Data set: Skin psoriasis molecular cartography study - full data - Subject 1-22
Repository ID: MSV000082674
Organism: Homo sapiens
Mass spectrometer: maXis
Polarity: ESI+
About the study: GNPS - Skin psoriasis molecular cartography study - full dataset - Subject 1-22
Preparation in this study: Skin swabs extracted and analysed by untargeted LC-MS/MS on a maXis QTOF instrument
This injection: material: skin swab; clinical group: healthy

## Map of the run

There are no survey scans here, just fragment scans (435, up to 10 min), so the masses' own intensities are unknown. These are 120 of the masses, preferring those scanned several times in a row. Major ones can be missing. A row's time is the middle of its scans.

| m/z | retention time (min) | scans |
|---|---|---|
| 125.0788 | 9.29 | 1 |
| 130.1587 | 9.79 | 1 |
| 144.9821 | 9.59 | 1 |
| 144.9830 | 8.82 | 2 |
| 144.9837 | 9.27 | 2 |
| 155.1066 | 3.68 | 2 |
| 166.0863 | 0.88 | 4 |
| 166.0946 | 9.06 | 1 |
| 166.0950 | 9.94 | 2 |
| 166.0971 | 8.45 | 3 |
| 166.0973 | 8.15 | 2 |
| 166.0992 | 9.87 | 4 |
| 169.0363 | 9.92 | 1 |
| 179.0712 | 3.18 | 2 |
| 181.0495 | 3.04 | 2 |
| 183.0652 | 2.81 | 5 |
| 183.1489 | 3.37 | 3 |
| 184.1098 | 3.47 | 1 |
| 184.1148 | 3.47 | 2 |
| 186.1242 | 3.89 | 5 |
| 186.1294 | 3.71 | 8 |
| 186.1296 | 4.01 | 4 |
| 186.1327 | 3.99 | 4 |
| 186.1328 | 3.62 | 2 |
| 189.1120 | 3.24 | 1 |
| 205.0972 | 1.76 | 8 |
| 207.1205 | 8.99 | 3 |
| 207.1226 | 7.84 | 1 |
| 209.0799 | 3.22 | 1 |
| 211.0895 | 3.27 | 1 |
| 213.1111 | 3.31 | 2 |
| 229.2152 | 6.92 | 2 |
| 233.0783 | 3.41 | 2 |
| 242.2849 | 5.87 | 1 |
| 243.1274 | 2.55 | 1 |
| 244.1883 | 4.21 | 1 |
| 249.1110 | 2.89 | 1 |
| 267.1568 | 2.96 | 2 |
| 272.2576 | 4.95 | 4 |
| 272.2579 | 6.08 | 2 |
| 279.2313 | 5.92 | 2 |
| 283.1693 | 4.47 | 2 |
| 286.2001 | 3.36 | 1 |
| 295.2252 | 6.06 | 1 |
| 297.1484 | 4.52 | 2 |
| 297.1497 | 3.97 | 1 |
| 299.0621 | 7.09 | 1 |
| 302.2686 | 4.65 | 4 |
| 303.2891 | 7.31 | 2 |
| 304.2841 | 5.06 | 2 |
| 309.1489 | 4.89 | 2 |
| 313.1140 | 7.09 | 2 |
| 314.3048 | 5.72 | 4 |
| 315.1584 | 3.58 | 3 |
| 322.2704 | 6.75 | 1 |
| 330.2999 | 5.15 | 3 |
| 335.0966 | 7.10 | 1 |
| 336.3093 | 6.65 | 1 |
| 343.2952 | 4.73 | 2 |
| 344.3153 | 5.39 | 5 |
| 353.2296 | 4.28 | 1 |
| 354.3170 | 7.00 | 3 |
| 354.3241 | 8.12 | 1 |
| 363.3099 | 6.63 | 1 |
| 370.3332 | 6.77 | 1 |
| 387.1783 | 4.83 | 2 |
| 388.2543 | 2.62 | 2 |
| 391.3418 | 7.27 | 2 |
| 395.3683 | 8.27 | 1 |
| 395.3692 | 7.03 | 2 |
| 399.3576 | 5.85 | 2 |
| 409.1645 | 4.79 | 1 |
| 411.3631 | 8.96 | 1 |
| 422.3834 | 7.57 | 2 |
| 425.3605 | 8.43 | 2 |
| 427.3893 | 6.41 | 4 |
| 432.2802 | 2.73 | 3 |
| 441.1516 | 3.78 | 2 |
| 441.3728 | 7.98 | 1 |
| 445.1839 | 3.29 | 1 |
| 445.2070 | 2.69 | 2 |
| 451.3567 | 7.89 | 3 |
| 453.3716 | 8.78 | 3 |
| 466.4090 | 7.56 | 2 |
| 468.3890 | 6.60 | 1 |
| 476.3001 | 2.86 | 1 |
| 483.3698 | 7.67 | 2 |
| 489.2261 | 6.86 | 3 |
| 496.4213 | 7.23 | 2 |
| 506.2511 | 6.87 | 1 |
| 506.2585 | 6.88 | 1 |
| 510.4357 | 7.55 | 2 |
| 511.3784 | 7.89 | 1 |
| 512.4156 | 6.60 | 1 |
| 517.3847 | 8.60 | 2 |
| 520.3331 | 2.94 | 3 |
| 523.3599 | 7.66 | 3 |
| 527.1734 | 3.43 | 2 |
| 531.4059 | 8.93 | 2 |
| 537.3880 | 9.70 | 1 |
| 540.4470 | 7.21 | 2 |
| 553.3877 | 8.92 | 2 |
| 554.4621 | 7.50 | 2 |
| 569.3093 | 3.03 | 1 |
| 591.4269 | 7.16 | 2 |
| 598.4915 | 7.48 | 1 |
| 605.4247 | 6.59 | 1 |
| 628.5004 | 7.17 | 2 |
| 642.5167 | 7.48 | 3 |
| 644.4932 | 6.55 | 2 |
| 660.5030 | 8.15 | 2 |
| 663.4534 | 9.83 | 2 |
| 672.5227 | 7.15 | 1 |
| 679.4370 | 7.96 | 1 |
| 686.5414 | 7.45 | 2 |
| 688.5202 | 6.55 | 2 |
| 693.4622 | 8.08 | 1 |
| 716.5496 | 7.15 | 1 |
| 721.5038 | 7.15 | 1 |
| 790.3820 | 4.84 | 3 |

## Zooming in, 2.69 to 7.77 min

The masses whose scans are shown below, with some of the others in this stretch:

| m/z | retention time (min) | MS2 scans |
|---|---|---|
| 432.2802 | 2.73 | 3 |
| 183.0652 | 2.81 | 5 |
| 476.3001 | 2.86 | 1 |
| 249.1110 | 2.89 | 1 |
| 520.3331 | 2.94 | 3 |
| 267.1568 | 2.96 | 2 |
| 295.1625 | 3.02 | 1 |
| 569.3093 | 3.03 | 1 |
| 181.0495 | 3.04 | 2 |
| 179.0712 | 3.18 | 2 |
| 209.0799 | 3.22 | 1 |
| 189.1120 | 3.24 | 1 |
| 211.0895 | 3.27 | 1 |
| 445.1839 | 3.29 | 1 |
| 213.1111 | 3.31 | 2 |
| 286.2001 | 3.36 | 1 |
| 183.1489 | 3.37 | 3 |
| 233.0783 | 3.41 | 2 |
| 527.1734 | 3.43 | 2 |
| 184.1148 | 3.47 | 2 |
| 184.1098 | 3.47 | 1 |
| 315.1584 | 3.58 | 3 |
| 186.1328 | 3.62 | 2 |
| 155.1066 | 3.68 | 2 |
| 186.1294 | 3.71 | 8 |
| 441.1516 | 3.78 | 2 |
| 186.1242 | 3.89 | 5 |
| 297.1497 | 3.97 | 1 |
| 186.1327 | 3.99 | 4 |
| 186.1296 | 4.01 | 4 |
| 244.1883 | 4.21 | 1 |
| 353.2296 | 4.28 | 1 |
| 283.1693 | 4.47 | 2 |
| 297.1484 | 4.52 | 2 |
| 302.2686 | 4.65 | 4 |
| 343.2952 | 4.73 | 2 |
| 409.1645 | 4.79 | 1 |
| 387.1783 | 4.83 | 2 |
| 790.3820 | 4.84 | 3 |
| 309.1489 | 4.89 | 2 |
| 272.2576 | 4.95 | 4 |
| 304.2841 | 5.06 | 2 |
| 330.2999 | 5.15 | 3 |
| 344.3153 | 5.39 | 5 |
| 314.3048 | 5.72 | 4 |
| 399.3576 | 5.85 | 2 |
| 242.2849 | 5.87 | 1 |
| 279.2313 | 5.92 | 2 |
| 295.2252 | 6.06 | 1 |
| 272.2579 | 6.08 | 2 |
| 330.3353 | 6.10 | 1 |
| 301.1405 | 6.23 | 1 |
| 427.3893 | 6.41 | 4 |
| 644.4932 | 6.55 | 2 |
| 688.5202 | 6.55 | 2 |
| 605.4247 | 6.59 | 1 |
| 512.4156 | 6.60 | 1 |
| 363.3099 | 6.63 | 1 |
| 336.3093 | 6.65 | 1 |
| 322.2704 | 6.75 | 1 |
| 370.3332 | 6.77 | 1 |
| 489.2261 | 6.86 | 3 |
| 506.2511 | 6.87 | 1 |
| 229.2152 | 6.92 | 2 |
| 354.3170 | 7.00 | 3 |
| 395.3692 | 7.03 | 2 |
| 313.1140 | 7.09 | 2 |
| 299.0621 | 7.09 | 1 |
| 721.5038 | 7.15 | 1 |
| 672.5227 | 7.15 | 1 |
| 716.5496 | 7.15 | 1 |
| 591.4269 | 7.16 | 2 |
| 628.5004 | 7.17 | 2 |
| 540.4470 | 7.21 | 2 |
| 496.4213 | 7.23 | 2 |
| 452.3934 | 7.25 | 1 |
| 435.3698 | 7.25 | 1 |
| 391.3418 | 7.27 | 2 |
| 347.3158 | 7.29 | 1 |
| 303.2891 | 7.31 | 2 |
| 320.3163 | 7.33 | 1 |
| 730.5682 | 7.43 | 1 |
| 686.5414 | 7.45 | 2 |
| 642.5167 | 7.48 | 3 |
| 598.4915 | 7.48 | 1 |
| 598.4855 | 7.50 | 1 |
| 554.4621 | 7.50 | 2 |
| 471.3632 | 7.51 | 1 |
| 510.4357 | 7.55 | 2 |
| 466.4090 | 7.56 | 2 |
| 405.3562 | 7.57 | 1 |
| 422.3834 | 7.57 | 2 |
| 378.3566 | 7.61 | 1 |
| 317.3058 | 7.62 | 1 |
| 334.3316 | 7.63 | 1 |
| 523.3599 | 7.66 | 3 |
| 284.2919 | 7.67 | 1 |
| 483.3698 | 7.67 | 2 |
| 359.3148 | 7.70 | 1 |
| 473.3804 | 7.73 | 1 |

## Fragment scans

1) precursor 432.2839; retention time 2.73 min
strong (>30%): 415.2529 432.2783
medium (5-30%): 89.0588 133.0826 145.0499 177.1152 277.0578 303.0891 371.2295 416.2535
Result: Best ion formula, uncertain: C24H38N3O4+. A better scan would help confirm this.

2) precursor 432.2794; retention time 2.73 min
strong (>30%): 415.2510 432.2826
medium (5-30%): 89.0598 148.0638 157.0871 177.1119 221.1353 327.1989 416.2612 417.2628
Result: [M+NH4]+ of C18H38O10, probably Nonaethylene glycol, OCCOCCOCCOCCOCCOCCOCCOCCOCCO. Estimated probability 0.84. Class: Organooxygen compounds.
Possible structures for C18H38O10 [M+NH4]+ (probability):
Nonaethylene glycol, OCCOCCOCCOCCOCCOCCOCCOCCOCCO, p=0.84
something else, p=0.16
Annotated peaks:
89.0598 C4H9O2+ from *CCOCCO
177.1119 C8H17O4+ from *CCOCCOCCOCCO
327.1989 C14H31O8+ from *OCCOCCOCCOCCOCCOCCOCCO
415.2510 C18H39O10+ loss of NH3
432.2826 precursor

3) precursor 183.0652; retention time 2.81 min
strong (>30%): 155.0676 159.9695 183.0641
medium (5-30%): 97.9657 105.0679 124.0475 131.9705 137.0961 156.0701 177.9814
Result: Composition C9H11O4+; not identified further. A better scan would help confirm this.

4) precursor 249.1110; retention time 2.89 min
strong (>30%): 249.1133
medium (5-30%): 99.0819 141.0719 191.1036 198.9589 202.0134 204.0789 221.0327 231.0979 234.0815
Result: Best ion formula, uncertain: C14H17O4+. A better scan would help confirm this.

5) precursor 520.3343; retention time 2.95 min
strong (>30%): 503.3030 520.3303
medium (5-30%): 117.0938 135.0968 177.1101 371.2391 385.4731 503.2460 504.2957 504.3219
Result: Best ion formula, uncertain: C22H50NO12+. A better scan would help confirm this.

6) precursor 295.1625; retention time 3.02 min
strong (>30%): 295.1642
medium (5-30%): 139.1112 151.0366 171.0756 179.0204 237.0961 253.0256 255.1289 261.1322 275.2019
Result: Best ion formula, uncertain: C15H23N2O4+. A better scan would help confirm this.

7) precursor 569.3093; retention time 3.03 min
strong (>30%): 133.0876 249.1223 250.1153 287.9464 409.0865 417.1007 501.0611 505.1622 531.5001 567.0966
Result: Best ion formula, uncertain: C24H50NaO13+. Another ion of the same compound would help confirm this.

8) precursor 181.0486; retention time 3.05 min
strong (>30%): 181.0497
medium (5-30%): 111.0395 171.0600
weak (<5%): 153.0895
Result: Best ion formula, uncertain: C9H9O4+.

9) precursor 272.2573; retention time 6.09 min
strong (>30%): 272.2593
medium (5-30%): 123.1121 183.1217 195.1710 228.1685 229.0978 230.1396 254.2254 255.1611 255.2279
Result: Best ion formula, uncertain: C16H34NO2+.

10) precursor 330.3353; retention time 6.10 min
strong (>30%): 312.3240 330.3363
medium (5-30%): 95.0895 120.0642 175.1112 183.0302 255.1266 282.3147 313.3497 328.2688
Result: Best ion formula, uncertain: C20H44NO2+.

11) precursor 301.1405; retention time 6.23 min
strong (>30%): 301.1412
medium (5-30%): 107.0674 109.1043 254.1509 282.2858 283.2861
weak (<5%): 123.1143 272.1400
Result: Best ion formula, uncertain: C16H22NaO4+. A better scan would help confirm this.

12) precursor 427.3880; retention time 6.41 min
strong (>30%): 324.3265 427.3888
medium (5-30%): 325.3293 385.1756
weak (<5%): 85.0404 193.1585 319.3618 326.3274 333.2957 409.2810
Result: Tentatively carboxymethyl-dimethyl-[3-(octadecanoylamino)propyl]azanium, CCCCCCCCCCCCCCCCCC(=O)NCCC[N+](C)(C)CC(=O)[O-] or a related isomer (C25H50N2O3, [M+H]+). Estimated probability 0.58.
Annotated peaks:
324.3265 C21H42NO+
427.3888 precursor

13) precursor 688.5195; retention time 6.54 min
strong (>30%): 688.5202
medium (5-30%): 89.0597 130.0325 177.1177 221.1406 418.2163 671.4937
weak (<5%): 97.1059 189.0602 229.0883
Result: Best ion formula, uncertain: C34H74NO12+.

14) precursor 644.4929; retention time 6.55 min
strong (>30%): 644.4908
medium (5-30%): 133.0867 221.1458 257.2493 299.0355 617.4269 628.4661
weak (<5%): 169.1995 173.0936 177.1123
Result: Best ion formula, uncertain: C32H70NO11+.

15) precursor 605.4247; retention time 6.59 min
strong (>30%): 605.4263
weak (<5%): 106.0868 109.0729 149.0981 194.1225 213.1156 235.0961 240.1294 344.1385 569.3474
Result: Best ion formula, uncertain: C30H62NaO10+. Another ion of the same compound would help confirm this.

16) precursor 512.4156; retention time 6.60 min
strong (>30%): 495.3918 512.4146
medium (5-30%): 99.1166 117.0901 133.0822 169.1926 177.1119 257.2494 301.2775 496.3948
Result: Tentatively Dodecylheptaglycol, CCCCCCCCCCCCOCCOCCOCCOCCOCCOCCOCCO or a related isomer (C26H54O8, [M+NH4]+). Estimated probability 0.65. Class: Organooxygen compounds.
Annotated peaks:
99.1166 C7H15+
117.0901 C6H13O2+
177.1119 C8H17O4+
495.3918 C26H55O8+ loss of NH3
512.4146 precursor

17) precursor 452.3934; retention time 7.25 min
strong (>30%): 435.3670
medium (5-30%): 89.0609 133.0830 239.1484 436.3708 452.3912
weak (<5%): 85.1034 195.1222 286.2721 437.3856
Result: Best ion formula, uncertain: C24H54NO6+. Another ion of the same compound would help confirm this. Estimated probability 0.80.
Annotated peaks:
195.1222 C8H19O5+
239.1484 C10H23O6+
435.3670 C24H51O6+ loss of NH3
452.3912 precursor

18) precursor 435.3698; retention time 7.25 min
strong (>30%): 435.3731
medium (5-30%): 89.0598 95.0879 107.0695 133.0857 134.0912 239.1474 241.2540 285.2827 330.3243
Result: Low-mass fragments fit 107.0695 C4H11O3+, 89.0598 C4H9O2+. Possible markers: 89.0598 (polyethylene glycol unit).

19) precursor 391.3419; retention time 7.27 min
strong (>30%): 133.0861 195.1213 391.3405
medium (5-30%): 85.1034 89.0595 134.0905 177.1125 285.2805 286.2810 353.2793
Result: C22H47O5+; most likely C22H46O5 as [M+H]+. No structure assigned. Estimated probability 0.89. Class: Organooxygen compounds. A better scan would help confirm this.
Possible structures for C22H46O5 [M+H]+ (probability):
2-[2-[2-(2-tetradecoxyethoxy)ethoxy]ethoxy]ethanol, CCCCCCCCCCCCCCOCCOCCOCCOCCO, p=0.47
something else, p=0.53
Annotated peaks:
195.1213 C8H19O5+
285.2805 C18H37O2+
391.3405 precursor

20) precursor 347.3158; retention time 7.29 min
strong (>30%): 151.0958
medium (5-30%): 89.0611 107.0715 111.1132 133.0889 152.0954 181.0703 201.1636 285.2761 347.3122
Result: Best ion formula, uncertain: C20H43O4+. A better scan would help confirm this.

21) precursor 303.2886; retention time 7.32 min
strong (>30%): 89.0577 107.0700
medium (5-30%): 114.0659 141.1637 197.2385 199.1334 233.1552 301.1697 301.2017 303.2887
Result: C18H39O3+; most likely C18H38O3 as [M+H]+. No structure assigned. A better scan would help confirm this. Estimated probability 0.87.
Possible structures for C18H38O3 [M+H]+ (probability):
2-(2-tetradecoxyethoxy)ethanol, CCCCCCCCCCCCCCOCCOCCO, p=0.41
something else, p=0.59
Annotated peaks:
107.0700 C4H11O3+
141.1637 C10H21+
303.2887 precursor

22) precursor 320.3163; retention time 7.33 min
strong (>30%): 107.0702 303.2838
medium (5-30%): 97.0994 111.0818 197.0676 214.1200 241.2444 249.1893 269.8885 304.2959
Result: Elutes with scan 21, and the two masses fit one molecule, C18H38O3, as [M+H]+ there and [M+NH4]+ here. That would make the ion C18H42NO3+.

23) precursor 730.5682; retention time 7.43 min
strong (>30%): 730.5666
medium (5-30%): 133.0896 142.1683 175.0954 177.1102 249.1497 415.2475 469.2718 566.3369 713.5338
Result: Best ion formula, uncertain: C37H80NO12+.

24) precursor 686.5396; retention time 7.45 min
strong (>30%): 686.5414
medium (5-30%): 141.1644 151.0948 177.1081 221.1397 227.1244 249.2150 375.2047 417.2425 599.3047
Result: Best ion formula, uncertain: C35H76NO11+. A better scan would help confirm this.

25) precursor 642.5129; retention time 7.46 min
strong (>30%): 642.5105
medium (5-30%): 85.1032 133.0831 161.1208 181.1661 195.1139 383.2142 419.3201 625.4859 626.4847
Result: Best ion formula, uncertain: C33H72NO10+. A better scan would help confirm this.

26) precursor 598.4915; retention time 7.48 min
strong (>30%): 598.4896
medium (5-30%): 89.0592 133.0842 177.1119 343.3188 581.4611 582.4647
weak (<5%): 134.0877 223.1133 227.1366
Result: Best ion formula, uncertain: C31H68NO9+. A better scan would help confirm this.

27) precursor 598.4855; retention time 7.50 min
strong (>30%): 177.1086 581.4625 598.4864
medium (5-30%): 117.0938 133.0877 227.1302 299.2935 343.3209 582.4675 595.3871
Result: Best ion formula, uncertain: C31H68NO9+. A better scan would help confirm this.

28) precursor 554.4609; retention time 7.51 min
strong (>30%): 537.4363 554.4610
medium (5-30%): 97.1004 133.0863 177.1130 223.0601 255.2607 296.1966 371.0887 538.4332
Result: Best ion formula, uncertain: C29H64NO8+. Another ion of the same compound would help confirm this. Estimated probability 0.88.
Annotated peaks:
97.1004 C7H13+
296.1966 C17H28O4+•
537.4363 C29H61O8+ loss of NH3
538.4332 C28H60NO8+ loss of CH4
554.4610 precursor

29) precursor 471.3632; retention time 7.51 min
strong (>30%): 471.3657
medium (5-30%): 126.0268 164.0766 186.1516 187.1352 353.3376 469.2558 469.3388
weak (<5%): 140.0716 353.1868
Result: Composition C25H52NaO6+; not identified further. Another ion of the same compound would help confirm this.

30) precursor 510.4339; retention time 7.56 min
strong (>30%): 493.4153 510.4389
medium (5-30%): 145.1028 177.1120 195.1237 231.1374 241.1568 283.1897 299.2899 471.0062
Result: Composition C27H60NO7+; not identified further. A better scan would help confirm this.

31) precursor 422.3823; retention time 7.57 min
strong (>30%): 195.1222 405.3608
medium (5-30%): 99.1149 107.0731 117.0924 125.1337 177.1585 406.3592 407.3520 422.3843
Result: Best ion formula, uncertain: C23H52NO5+. A better scan would help confirm this.

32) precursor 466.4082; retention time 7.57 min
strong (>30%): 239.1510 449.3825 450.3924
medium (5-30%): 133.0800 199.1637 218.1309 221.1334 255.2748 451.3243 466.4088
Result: Neutral losses: NH3 to 449.3825.

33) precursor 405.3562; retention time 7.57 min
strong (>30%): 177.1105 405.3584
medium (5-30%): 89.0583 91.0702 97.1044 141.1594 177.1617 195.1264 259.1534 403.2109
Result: Best ion formula, uncertain: C23H49O5+. A better scan would help confirm this.

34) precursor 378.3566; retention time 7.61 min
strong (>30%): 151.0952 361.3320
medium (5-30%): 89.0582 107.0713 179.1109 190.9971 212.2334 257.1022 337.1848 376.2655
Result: C21H48NO4+; most likely C21H44O4 as [M+NH4]+. No structure assigned. A better scan would help confirm this. Estimated probability 0.89.
Possible structures for C21H44O4 [M+NH4]+ (probability):
2-[2-(2-pentadecoxyethoxy)ethoxy]ethanol, CCCCCCCCCCCCCCCOCCOCCOCCO, p=0.41
CCC(C)CCCCCCCCCCCOCCOCCOCCO (in silico), p=0.03
something else, p=0.56
Annotated peaks:
107.0713 C4H11O3+
151.0952 C6H15O4+
361.3320 C21H45O4+ loss of NH3

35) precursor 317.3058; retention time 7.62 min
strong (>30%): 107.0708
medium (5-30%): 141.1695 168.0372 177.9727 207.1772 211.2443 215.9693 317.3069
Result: Best ion formula, uncertain: C19H41O3+. A better scan would help confirm this. Estimated probability 0.82.
Annotated peaks:
107.0708 C4H11O3+
317.3069 precursor

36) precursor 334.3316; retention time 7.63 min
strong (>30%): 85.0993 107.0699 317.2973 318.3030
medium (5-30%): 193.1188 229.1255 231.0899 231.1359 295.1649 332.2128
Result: Composition C19H44NO3+; not identified further. A better scan would help confirm this. Some main peaks are unassigned, so the spectrum may be mixed.

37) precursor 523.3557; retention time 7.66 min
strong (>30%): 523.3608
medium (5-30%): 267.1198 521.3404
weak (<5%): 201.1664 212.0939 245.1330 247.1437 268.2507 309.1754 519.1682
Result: Best ion formula, uncertain: C28H52NaO7+. A better scan would help confirm this.

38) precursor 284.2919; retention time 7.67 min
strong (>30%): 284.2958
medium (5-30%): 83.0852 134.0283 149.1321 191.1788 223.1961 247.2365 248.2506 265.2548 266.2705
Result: Low-mass fragments fit 83.0852 C6H11+.

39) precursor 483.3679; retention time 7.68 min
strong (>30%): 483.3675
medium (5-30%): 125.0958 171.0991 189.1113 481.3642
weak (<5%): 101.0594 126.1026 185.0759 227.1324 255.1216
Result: Best ion formula, uncertain: C28H51O6+. Possibly formed in the source.

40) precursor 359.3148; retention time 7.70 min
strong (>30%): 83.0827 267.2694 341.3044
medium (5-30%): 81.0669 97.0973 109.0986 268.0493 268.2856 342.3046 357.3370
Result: A weak lead: MG 18:0, C21H42O4, [M+H]+. Some main peaks are unassigned, so the spectrum may be mixed.

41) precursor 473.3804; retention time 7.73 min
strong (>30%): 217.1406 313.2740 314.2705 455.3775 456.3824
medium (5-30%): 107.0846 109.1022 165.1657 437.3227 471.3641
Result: Best ion formula, uncertain: C27H53O6+. A better scan would help confirm this.

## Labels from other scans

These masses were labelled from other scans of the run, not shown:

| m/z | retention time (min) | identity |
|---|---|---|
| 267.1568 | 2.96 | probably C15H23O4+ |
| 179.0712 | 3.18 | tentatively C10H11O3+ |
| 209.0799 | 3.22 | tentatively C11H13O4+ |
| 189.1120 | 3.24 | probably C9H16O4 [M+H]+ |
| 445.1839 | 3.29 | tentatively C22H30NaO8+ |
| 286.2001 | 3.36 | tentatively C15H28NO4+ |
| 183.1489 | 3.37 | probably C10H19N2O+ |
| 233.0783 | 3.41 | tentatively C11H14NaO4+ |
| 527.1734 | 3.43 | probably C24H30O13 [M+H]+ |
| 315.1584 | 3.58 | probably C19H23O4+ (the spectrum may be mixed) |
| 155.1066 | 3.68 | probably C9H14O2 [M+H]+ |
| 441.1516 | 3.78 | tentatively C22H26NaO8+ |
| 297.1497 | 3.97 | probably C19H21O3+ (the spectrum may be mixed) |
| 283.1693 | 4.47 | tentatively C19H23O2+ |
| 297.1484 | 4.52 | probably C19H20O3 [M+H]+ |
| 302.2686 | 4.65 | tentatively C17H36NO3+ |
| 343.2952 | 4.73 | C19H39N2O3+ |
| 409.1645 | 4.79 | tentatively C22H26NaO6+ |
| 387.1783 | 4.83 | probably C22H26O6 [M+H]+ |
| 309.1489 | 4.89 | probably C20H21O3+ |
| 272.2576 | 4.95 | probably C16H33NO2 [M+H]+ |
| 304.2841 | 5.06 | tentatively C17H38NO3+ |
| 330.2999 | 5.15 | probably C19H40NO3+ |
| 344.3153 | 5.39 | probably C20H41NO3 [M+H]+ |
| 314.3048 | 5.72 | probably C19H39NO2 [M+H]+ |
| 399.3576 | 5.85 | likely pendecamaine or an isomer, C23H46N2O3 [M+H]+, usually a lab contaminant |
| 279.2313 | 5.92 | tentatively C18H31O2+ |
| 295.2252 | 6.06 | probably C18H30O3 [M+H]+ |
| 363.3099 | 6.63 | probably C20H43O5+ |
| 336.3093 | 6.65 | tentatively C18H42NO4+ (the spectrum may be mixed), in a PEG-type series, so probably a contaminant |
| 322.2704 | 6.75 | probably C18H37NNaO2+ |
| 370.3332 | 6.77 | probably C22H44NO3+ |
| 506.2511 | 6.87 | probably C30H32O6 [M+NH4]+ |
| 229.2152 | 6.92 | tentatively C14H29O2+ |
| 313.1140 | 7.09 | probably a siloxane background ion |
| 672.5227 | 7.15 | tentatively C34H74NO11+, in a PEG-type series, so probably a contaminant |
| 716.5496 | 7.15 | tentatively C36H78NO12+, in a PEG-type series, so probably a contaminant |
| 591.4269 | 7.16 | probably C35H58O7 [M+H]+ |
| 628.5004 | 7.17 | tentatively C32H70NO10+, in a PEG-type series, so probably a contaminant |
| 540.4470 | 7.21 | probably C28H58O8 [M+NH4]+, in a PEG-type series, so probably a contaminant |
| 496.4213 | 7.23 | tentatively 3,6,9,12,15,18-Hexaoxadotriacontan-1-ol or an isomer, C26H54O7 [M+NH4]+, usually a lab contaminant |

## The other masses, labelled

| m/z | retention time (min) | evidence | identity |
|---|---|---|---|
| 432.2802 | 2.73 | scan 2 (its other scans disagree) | likely Nonaethylene glycol, C18H38O10 [M+NH4]+, usually a lab contaminant |
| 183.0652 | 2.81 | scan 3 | probably C9H11O4+ |
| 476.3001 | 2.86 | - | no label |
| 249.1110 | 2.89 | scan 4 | tentatively C14H17O4+ |
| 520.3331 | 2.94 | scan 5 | tentatively C22H50NO12+ |
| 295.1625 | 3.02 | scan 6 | tentatively C15H23N2O4+ |
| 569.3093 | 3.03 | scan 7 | tentatively C24H50NaO13+ |
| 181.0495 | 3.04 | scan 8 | tentatively C9H9O4+ |
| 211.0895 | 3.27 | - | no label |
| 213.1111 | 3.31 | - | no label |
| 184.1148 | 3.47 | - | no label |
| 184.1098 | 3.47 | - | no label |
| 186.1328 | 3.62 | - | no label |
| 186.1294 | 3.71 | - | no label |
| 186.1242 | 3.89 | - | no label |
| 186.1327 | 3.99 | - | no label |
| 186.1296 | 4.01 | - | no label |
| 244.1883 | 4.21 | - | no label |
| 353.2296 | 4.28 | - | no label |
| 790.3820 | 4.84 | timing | probably [2M+NH4]+ of the molecule that gives 387.1783 (C22H26O6) |
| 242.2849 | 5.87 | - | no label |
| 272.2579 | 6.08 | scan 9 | tentatively C16H34NO2+ |
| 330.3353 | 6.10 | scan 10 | tentatively C20H44NO2+ |
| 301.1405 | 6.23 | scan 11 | tentatively C16H22NaO4+ |
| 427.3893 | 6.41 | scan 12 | tentatively carboxymethyl-dimethyl-[3-(octadecanoylamino)propyl]azanium or an isomer, C25H50N2O3 [M+H]+, usually a lab contaminant |
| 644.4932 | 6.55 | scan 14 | tentatively C32H70NO11+ |
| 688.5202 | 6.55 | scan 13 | tentatively C34H74NO12+ |
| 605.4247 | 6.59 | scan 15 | tentatively C30H62NaO10+ |
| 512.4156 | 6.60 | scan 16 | tentatively Dodecylheptaglycol or an isomer, C26H54O8 [M+NH4]+, usually a lab contaminant |
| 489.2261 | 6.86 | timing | probably [M+H]+ of the molecule that gives 506.2511 (C30H32O6) |
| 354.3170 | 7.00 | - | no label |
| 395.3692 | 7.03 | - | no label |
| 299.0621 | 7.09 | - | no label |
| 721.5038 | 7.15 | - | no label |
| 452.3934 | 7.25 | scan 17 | tentatively C24H54NO6+, in a PEG-type series, so probably a contaminant |
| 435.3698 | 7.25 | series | likely an ethoxylated polymer, one of a series 44.026 Da apart in neutral mass |
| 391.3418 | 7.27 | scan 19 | probably C22H46O5 [M+H]+, in a PEG-type series, so probably a contaminant |
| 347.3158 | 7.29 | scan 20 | tentatively C20H43O4+, in a PEG-type series, so probably a contaminant |
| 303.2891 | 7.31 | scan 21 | probably C18H38O3 [M+H]+, in a PEG-type series, so probably a contaminant |
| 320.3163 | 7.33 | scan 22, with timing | probably [M+NH4]+ of the molecule that gives 303.2891 (C18H38O3), in a PEG-type series, so probably a contaminant |
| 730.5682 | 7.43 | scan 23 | tentatively C37H80NO12+, in a PEG-type series, so probably a contaminant |
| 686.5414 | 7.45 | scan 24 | tentatively C35H76NO11+, in a PEG-type series, so probably a contaminant |
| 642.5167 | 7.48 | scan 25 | tentatively C33H72NO10+, in a PEG-type series, so probably a contaminant |
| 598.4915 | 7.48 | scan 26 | tentatively C31H68NO9+, in a PEG-type series, so probably a contaminant |
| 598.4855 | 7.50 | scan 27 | tentatively C31H68NO9+, in a PEG-type series, so probably a contaminant |
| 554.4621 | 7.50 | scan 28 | tentatively C29H64NO8+, in a PEG-type series, so probably a contaminant |
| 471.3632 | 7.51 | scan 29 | probably C25H52NaO6+ |
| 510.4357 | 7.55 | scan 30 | probably C27H60NO7+, in a PEG-type series, so probably a contaminant |
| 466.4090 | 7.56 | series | likely an ethoxylated polymer, one of a series 44.026 Da apart in neutral mass |
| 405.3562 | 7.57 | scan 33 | tentatively C23H49O5+ |
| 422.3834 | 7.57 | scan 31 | tentatively C23H52NO5+, in a PEG-type series, so probably a contaminant |
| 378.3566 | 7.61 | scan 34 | probably C21H44O4 [M+NH4]+, in a PEG-type series, so probably a contaminant |
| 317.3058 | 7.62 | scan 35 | tentatively C19H41O3+ |
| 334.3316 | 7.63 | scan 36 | probably C19H44NO3+ (the spectrum may be mixed), in a PEG-type series, so probably a contaminant |
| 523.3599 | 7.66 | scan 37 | tentatively C28H52NaO7+ |
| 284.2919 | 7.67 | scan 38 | no label |
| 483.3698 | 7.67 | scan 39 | tentatively C28H51O6+ |
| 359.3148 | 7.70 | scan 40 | tentatively MG 18:0, C21H42O4 [M+H]+ (the spectrum may be mixed) |
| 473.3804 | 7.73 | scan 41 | tentatively C27H53O6+ |

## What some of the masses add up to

- At 4.83 min, 2 masses probably come from one molecule, C22H26O6: 387.1783 [M+H]+ and 790.3820 [2M+NH4]+.
- At 6.87 min, 2 masses probably come from one molecule, C30H32O6: 506.2511 [M+NH4]+ and 489.2261 [M+H]+.
- At 7.31 min, 2 masses probably come from one molecule, C18H38O3, in a PEG-type series, so probably a contaminant: 303.2891 [M+H]+ and 320.3163 [M+NH4]+.